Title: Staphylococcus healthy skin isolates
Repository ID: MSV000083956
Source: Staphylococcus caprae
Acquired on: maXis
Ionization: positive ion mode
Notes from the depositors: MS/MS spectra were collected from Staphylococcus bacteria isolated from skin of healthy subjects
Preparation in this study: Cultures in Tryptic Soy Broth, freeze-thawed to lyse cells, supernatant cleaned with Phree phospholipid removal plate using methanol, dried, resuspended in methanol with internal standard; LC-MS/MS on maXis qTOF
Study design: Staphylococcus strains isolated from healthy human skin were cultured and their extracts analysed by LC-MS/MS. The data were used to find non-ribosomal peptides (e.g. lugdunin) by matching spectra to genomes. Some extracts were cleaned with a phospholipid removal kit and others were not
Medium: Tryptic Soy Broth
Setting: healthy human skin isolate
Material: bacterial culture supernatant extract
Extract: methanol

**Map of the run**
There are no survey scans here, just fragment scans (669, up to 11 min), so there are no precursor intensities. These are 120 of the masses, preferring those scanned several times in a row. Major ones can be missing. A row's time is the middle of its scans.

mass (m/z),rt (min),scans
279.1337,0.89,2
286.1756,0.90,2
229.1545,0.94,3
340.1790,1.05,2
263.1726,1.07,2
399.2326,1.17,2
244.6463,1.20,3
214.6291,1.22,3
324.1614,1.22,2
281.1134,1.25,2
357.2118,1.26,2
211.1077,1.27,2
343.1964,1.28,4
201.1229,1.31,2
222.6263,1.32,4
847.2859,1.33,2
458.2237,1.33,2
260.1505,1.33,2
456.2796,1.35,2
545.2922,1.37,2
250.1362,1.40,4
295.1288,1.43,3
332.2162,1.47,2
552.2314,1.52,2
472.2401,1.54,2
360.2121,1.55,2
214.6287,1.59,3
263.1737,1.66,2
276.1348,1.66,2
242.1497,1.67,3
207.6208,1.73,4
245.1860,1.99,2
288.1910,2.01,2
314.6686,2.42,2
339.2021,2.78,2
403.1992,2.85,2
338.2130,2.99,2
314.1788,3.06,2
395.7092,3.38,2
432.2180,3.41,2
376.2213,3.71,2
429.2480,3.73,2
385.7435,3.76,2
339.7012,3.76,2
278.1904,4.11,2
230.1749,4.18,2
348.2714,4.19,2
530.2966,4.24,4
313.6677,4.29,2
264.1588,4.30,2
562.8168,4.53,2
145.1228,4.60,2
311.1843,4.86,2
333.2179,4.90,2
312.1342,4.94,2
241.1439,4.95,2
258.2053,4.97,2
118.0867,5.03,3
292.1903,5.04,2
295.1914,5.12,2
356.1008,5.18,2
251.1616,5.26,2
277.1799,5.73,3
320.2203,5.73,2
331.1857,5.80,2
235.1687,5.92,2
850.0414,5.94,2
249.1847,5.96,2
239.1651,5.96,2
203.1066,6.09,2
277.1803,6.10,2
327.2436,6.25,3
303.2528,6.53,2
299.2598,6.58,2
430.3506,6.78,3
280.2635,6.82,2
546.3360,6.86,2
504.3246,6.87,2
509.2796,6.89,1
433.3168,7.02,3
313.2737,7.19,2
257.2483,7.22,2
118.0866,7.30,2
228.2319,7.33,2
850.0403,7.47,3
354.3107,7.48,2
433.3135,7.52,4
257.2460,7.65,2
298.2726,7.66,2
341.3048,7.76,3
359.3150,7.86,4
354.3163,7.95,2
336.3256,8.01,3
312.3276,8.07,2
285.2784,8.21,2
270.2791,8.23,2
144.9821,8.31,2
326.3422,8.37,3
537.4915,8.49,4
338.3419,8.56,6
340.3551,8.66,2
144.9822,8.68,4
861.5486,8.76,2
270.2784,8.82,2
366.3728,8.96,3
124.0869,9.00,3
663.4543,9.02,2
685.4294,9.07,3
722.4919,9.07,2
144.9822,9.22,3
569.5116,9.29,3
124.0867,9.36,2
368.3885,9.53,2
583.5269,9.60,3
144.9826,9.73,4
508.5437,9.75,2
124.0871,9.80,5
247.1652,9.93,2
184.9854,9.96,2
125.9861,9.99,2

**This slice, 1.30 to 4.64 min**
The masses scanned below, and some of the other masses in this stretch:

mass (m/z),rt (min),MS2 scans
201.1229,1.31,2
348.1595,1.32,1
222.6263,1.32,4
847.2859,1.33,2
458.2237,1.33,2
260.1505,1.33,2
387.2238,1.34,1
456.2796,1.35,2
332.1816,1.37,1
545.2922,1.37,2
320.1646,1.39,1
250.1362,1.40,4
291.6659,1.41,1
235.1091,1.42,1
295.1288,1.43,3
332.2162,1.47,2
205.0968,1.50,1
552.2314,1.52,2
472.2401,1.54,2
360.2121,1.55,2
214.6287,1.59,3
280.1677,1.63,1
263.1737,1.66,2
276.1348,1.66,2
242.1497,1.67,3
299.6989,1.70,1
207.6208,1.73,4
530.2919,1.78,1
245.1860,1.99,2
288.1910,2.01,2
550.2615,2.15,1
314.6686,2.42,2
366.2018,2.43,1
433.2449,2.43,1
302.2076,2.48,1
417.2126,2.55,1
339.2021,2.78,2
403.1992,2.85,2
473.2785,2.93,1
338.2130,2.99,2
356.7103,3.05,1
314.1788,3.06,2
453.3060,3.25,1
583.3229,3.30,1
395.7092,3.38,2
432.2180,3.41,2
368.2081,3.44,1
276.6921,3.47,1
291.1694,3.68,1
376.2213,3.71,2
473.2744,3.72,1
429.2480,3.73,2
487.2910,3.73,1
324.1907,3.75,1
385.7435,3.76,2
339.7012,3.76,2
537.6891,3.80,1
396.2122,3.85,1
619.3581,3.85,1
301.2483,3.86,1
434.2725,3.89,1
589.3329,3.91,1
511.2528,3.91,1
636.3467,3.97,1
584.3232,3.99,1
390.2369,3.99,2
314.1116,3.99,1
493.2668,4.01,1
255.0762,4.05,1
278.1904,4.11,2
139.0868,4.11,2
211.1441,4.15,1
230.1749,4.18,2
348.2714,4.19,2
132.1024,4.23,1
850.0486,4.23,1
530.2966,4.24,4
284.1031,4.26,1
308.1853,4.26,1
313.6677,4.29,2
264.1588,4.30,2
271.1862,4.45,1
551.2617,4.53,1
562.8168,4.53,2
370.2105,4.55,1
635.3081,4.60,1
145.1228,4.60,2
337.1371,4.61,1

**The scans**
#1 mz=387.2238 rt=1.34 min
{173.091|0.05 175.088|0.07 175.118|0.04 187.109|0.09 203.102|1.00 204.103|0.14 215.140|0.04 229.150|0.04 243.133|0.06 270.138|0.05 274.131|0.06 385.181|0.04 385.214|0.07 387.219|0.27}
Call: Ion C17H31N4O6+, likely [M+H]+ of C17H30N4O6; structure open. A better scan would help confirm this. Estimated probability 0.89.

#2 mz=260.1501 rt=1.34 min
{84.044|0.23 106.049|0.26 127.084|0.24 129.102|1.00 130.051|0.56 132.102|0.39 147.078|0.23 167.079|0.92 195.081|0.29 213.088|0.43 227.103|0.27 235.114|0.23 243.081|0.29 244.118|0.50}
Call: Best ion formula, uncertain: C12H22NO5+. A better scan would help confirm this.

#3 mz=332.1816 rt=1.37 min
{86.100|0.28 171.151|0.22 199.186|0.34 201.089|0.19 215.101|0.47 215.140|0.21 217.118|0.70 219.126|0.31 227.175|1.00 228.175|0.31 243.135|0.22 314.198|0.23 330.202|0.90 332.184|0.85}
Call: Low-mass fragments fit 171.151 C9H19N2O+. Formula: undetermined. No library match.

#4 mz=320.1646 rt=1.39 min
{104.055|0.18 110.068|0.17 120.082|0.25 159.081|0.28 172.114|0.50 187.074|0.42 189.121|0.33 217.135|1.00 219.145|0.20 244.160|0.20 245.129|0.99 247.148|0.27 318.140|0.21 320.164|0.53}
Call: Ion C13H26N3O4S+, likely [M+H]+ of C13H25N3O4S; structure open. A better scan would help confirm this. Estimated probability 0.87.
Possible structures for C13H25N3O4S [M+H]+ (probability): Met-Leu-Gly, CSCCC(N)C(=O)NC(CC(C)C)C(=O)NCC(=O)O 0.09; Met-Ile-Gly, CCC(C)C(NC(=O)C(N)CCSC)C(=O)NCC(=O)O 0.09; not listed 0.82

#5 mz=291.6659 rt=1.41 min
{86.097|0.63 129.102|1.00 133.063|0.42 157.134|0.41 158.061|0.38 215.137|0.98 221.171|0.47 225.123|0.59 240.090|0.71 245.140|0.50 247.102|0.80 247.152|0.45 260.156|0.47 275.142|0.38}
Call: Low-mass fragments fit 86.097 C5H12N+. Formula: undetermined. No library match.

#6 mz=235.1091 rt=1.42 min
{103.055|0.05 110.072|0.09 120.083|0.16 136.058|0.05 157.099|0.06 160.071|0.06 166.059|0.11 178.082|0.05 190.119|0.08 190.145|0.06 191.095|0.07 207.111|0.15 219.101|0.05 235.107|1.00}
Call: Best ion formula, uncertain: C12H15N2O3+. A better scan would help confirm this.

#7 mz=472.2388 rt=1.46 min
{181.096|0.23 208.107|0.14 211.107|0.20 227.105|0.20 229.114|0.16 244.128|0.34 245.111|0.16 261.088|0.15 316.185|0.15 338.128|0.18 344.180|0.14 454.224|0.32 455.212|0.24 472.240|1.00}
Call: Losses from the precursor: NH3 to 455.212. Ion C20H34N5O8+, likely [M+H]+ of C20H33N5O8; structure open. Estimated probability 0.72.

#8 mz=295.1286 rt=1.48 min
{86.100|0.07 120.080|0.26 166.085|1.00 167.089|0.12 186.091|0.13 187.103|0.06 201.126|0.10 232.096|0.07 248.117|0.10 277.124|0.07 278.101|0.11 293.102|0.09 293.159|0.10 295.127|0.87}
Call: Losses from the precursor: NH3 to 278.101, C5H7NO3 to 166.085. Peaks explained: 278.101 C14H16NO5+, 232.096 C13H14NO3+, 186.091 C12H12NO+, 166.085 C9H12NO2+, 120.080 C8H10N+. [M+H]+ of C14H18N2O5; best candidate, uncertain: Glutamylphenylalanine, NC(CCC(=O)NC(Cc1ccccc1)C(=O)O)C(=O)O. Estimated probability 0.58.
Possible structures for C14H18N2O5 [M+H]+ (probability): Glutamylphenylalanine, NC(CCC(=O)NC(Cc1ccccc1)C(=O)O)C(=O)O 0.58; 4-amino-4-[(1-carboxy-2-phenylethyl)carbamoyl]butanoic acid, NC(CCC(=O)O)C(=O)NC(Cc1ccccc1)C(=O)O 0.04; not listed 0.38

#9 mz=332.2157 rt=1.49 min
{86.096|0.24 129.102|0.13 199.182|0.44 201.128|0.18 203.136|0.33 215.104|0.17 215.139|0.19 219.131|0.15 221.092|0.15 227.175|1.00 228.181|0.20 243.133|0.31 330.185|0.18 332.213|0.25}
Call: Low-mass fragments fit 86.096 C5H12N+. Formula: undetermined. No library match.

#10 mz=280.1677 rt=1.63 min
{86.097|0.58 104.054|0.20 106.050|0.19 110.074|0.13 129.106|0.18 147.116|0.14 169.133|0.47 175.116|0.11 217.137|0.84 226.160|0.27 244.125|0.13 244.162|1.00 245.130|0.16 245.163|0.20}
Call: Losses from the precursor: H2O + NH3 to 245.130. Low-mass fragments fit 86.097 C5H12N+. Tentative formulas, best first: C11H26N3O3S+, score 0.09. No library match.

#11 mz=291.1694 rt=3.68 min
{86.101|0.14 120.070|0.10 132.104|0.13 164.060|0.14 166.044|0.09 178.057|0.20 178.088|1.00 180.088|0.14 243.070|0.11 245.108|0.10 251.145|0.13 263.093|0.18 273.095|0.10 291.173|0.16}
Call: Best ion formula, uncertain: C16H23N2O3+. A better scan would help confirm this. Estimated probability 0.71.

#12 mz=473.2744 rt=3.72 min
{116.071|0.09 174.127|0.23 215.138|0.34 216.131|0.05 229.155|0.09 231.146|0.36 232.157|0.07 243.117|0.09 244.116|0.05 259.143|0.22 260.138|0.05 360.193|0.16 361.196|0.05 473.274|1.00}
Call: Best ion formula, uncertain: C25H37N4O5+. Estimated probability 0.78.

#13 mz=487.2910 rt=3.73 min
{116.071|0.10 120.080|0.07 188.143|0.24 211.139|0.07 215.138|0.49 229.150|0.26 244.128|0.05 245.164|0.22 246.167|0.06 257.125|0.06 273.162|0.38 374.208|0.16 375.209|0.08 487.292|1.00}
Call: Best ion formula, uncertain: C26H39N4O5+. Estimated probability 0.75.

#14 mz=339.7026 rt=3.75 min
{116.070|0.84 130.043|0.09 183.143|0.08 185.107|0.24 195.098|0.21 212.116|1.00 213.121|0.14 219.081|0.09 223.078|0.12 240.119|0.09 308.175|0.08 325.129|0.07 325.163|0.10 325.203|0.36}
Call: Low-mass fragments fit 116.070 C5H10NO2+. Formula: undetermined. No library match.

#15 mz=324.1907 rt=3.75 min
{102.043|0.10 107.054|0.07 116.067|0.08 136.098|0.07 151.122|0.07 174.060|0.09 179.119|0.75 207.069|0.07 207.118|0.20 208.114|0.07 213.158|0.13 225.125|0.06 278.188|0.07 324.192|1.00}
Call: Ion C16H26N3O4+, likely [M+H]+ of C16H25N3O4; structure open. A better scan would help confirm this. Estimated probability 0.71.

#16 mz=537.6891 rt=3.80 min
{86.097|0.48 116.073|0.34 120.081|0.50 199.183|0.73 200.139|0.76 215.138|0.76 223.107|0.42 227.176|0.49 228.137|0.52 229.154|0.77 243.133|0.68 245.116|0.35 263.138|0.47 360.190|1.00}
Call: Low-mass fragments fit 86.097 C5H12N+. Formula: undetermined. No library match.

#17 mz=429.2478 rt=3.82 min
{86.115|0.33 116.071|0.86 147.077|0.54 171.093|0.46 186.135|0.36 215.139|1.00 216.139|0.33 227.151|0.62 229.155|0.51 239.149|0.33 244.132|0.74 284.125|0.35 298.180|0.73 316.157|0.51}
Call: Low-mass fragments fit 116.071 C5H10NO2+. Tentative formulas, best first: C23H33N4O4+, score 0.09. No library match.

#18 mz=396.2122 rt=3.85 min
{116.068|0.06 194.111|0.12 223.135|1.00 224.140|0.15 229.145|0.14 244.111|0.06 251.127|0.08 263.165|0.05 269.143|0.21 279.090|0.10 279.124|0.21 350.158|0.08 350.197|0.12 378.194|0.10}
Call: Ion C19H30N3O6+, likely [M+H]+ of C19H29N3O6; structure open. A better scan would help confirm this. Estimated probability 0.87.

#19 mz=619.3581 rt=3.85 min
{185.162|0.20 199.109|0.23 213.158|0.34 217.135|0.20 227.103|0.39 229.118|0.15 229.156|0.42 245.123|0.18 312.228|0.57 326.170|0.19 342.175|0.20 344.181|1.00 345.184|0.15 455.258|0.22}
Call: Formula: undetermined. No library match.

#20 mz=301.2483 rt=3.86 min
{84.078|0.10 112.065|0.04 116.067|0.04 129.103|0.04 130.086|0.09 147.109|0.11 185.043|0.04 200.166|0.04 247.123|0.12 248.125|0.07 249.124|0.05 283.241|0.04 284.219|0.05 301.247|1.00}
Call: Fragments: 284.219 C16H30NO3+, 130.086 C6H12NO2+, 129.103 C6H13N2O+. Ion C16H33N2O3+, likely [M+H]+ of C16H32N2O3; structure open.

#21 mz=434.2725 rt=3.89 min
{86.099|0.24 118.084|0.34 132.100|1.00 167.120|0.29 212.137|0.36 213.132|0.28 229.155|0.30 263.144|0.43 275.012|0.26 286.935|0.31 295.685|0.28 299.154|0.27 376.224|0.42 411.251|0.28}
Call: Low-mass fragments fit 118.084 C5H12NO2+. Formula: undetermined. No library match.

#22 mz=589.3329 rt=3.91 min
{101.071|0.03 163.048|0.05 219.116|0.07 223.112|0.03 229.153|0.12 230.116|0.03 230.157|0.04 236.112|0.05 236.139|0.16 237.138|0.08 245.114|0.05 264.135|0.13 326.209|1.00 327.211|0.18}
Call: Ion C29H45N6O7+, likely [M+H]+ of C29H44N6O7; structure open. A better scan would help confirm this. Estimated probability 0.80.

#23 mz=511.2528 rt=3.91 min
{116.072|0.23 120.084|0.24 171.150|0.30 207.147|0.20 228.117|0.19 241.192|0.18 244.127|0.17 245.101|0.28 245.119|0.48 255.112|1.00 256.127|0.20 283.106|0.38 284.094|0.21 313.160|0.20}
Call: Ion C27H35N4O6+, likely [M+H]+ of C27H34N4O6; structure open. A better scan would help confirm this. Estimated probability 0.90.

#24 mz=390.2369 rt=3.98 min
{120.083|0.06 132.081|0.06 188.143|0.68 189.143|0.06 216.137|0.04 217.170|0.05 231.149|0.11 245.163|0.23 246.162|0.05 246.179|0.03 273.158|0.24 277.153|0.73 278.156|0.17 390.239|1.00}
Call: Fragment formulas: 277.153 C15H21N2O3+, 188.143 C13H18N+. Best ion formula, uncertain: C21H32N3O4+. Estimated probability 0.78.

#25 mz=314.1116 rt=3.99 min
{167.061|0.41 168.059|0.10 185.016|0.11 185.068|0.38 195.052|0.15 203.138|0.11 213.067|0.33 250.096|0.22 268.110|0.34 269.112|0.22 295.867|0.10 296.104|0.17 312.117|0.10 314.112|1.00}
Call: Losses from the precursor: H2O to 296.104, CH2O2 + H2O to 250.096, C5H7NO3 to 185.068. [M+H]+ of C16H15N3O4; best candidate, uncertain: CC(O)C(NC(=O)c1cc2c(cn1)[nH]c1ccccc12)C(=O)O. Estimated probability 0.55.
Possible structures for C16H15N3O4 [M+H]+ (probability): CC(O)C(NC(=O)c1cc2c(cn1)[nH]c1ccccc12)C(=O)O 0.55; CC(O)C(NC(=O)c1nccc2c1[nH]c1ccccc12)C(=O)O (in silico) 0.04; not listed 0.41

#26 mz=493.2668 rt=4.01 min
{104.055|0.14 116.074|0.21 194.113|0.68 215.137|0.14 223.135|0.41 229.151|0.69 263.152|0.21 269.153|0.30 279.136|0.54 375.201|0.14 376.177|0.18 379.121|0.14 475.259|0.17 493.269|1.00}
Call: Losses from the precursor: H2O to 475.259. Ion C24H37N4O7+, likely [M+H]+ of C24H36N4O7; structure open. A better scan would help confirm this. Estimated probability 0.78.

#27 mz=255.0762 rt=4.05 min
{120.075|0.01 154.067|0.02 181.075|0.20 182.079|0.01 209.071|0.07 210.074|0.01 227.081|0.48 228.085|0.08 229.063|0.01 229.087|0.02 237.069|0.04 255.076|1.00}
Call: Losses from the precursor: CO to 227.081, CH2O2 to 209.071, C2H2O3 to 181.075. Ion C14H11N2O3+, likely [M+H]+ of C14H10N2O3; structure open. A better scan would help confirm this. Estimated probability 0.93.
Possible structures for C14H10N2O3 [M+H]+ (probability): 9H-Pyrido(3,4-b)indole-3-carboxylic acid, 1-acetyl-, CC(=O)c1nc(C(=O)O)cc2c1[nH]c1ccccc12 0.13; O=C(O)c1cc2c([nH]c3ccccc32)c(C=CO)n1 (in silico) 0.04; 5-methyl-4-oxo-1H-1,10-phenanthroline-2-carboxylic acid, Cc1cc2cccnc2c2[nH]c(C(=O)O)cc(=O)c12 0.03; not listed 0.80

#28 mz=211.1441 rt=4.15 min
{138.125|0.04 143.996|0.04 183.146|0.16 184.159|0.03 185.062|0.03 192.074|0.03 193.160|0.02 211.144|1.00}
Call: Ion C11H19N2O2+, likely [M+H]+ of C11H18N2O2; structure open.

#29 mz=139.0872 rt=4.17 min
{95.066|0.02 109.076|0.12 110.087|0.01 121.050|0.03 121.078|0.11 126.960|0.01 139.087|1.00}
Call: Losses from the precursor: H2O to 121.078, CH2O to 109.076. Ion C7H11N2O+, likely [M+H]+ of C7H10N2O; structure open. Estimated probability 0.88.
Possible structures for C7H10N2O [M+H]+ (probability): 2-(3-methylpyrazin-2-yl)ethanol, Cc1nccnc1CCO 0.15; 2-(6-methylpyrazin-2-yl)ethanol, Cc1cncc(CCO)n1 0.15; 2-(5-methylpyrazin-2-yl)ethanol, Cc1cnc(CCO)cn1 0.05; 3-(2-methyl-1H-imidazol-5-yl)prop-2-en-1-ol, Cc1ncc(C=CCO)[nH]1 0.03; not listed 0.62

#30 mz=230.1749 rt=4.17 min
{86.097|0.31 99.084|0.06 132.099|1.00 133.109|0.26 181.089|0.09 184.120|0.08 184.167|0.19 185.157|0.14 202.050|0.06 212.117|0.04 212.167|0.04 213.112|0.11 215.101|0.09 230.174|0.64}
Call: Ion formula C12H24NO3+; adduct and structure open. A better scan would help confirm this.

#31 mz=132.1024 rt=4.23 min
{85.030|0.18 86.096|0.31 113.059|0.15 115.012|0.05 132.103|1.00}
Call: Ion C6H14NO2+, likely [M+H]+ of C6H13NO2; structure open.

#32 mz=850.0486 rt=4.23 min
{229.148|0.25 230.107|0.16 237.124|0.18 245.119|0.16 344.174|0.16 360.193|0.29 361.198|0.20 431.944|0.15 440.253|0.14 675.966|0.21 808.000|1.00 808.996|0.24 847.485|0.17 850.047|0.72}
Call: Losses from the precursor: C3H6 to 808.000. Formula: undetermined. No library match.

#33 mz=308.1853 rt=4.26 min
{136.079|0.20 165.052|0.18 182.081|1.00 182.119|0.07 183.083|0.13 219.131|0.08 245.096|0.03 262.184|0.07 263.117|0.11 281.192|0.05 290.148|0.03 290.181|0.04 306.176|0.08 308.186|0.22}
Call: Fragment formulas: 182.119 C10H16NO2+, 182.081 C9H12NO3+. Ion C17H26NO4+, likely [M+H]+ of C17H25NO4; structure open. Estimated probability 0.72.
Possible structures for C17H25NO4 [M+H]+ (probability): Tyr-C8:0, CCCCCCCC(=O)NC(Cc1ccc(O)cc1)C(=O)O 0.18; not listed 0.82

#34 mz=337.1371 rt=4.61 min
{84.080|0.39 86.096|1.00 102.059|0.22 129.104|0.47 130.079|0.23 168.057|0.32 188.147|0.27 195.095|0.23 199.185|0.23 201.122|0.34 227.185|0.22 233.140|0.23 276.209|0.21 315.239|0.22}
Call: Low-mass fragments fit 129.104 C6H13N2O+, 86.096 C5H12N+, 84.080 C5H10N+. Formula: undetermined. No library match.

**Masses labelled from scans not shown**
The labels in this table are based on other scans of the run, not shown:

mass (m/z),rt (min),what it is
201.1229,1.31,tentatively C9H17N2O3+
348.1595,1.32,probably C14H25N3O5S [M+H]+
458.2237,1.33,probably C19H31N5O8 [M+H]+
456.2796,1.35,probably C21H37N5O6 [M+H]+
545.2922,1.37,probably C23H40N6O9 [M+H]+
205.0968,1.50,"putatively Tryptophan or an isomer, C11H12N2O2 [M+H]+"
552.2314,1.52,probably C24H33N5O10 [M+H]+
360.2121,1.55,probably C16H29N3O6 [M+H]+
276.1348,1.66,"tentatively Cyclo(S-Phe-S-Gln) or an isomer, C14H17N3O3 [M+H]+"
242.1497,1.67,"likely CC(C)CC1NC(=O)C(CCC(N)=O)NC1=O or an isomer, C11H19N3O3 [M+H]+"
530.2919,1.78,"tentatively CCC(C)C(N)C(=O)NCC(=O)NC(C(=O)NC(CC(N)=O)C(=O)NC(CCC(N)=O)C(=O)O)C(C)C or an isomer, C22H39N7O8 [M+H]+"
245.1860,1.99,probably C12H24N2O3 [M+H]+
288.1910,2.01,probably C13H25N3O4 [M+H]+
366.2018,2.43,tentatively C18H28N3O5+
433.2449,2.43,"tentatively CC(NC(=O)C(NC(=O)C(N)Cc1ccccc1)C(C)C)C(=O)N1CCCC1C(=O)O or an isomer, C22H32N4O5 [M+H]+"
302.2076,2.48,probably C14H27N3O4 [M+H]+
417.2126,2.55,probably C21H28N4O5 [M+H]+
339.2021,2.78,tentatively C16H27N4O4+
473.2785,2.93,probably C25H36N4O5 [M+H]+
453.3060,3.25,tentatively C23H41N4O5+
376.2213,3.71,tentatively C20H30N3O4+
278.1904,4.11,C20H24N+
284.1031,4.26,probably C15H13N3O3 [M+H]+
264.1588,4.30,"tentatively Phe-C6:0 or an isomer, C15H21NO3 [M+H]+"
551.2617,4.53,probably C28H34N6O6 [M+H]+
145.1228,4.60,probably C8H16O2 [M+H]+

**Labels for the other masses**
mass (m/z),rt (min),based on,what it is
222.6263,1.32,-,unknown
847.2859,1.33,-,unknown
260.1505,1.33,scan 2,tentatively C12H22NO5+
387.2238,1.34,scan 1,probably C17H30N4O6 [M+H]+
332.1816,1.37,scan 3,unknown
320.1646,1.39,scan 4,probably C13H25N3O4S [M+H]+
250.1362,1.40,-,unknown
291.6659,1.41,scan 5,unknown
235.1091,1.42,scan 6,tentatively C12H15N2O3+
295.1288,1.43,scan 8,"tentatively Glutamylphenylalanine, C14H18N2O5 [M+H]+"
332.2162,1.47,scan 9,unknown
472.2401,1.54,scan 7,probably C20H33N5O8 [M+H]+
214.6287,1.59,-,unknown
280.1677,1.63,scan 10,unknown
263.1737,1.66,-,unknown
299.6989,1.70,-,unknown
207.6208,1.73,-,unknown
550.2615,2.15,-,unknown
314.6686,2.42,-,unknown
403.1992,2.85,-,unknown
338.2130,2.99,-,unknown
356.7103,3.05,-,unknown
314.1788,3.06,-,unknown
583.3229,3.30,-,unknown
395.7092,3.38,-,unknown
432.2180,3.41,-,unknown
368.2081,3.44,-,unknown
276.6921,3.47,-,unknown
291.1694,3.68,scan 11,tentatively C16H23N2O3+
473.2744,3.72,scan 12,tentatively C25H37N4O5+
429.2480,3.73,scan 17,unknown
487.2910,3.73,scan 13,tentatively C26H39N4O5+
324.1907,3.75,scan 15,probably C16H25N3O4 [M+H]+
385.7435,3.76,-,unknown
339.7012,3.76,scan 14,unknown
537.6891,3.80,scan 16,unknown
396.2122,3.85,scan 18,probably C19H29N3O6 [M+H]+
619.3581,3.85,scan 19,unknown
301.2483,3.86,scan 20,probably C16H32N2O3 [M+H]+
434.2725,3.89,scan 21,unknown
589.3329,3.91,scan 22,probably C29H44N6O7 [M+H]+
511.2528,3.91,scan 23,probably C27H34N4O6 [M+H]+
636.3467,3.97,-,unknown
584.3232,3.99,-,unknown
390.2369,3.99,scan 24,tentatively C21H32N3O4+
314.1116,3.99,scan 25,"tentatively CC(O)C(NC(=O)c1cc2c(cn1)[nH]c1ccccc12)C(=O)O, C16H15N3O4 [M+H]+"
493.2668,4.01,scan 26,probably C24H36N4O7 [M+H]+
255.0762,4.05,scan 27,probably C14H10N2O3 [M+H]+
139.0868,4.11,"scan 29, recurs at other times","probably C7H10N2O [M+H]+ (perhaps background, or a peak's tail)"
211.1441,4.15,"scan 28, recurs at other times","probably C11H18N2O2 [M+H]+ (perhaps background, or a peak's tail)"
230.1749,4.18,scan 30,probably C12H24NO3+
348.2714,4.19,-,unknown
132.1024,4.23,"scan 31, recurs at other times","probably C6H13NO2 [M+H]+ (perhaps background, or a peak's tail)"
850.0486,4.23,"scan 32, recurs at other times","unknown (perhaps background, or a peak's tail)"
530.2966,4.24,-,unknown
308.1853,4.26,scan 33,probably C17H25NO4 [M+H]+
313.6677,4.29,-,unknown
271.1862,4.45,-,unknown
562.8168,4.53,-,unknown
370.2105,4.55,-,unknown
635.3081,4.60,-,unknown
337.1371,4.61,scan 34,unknown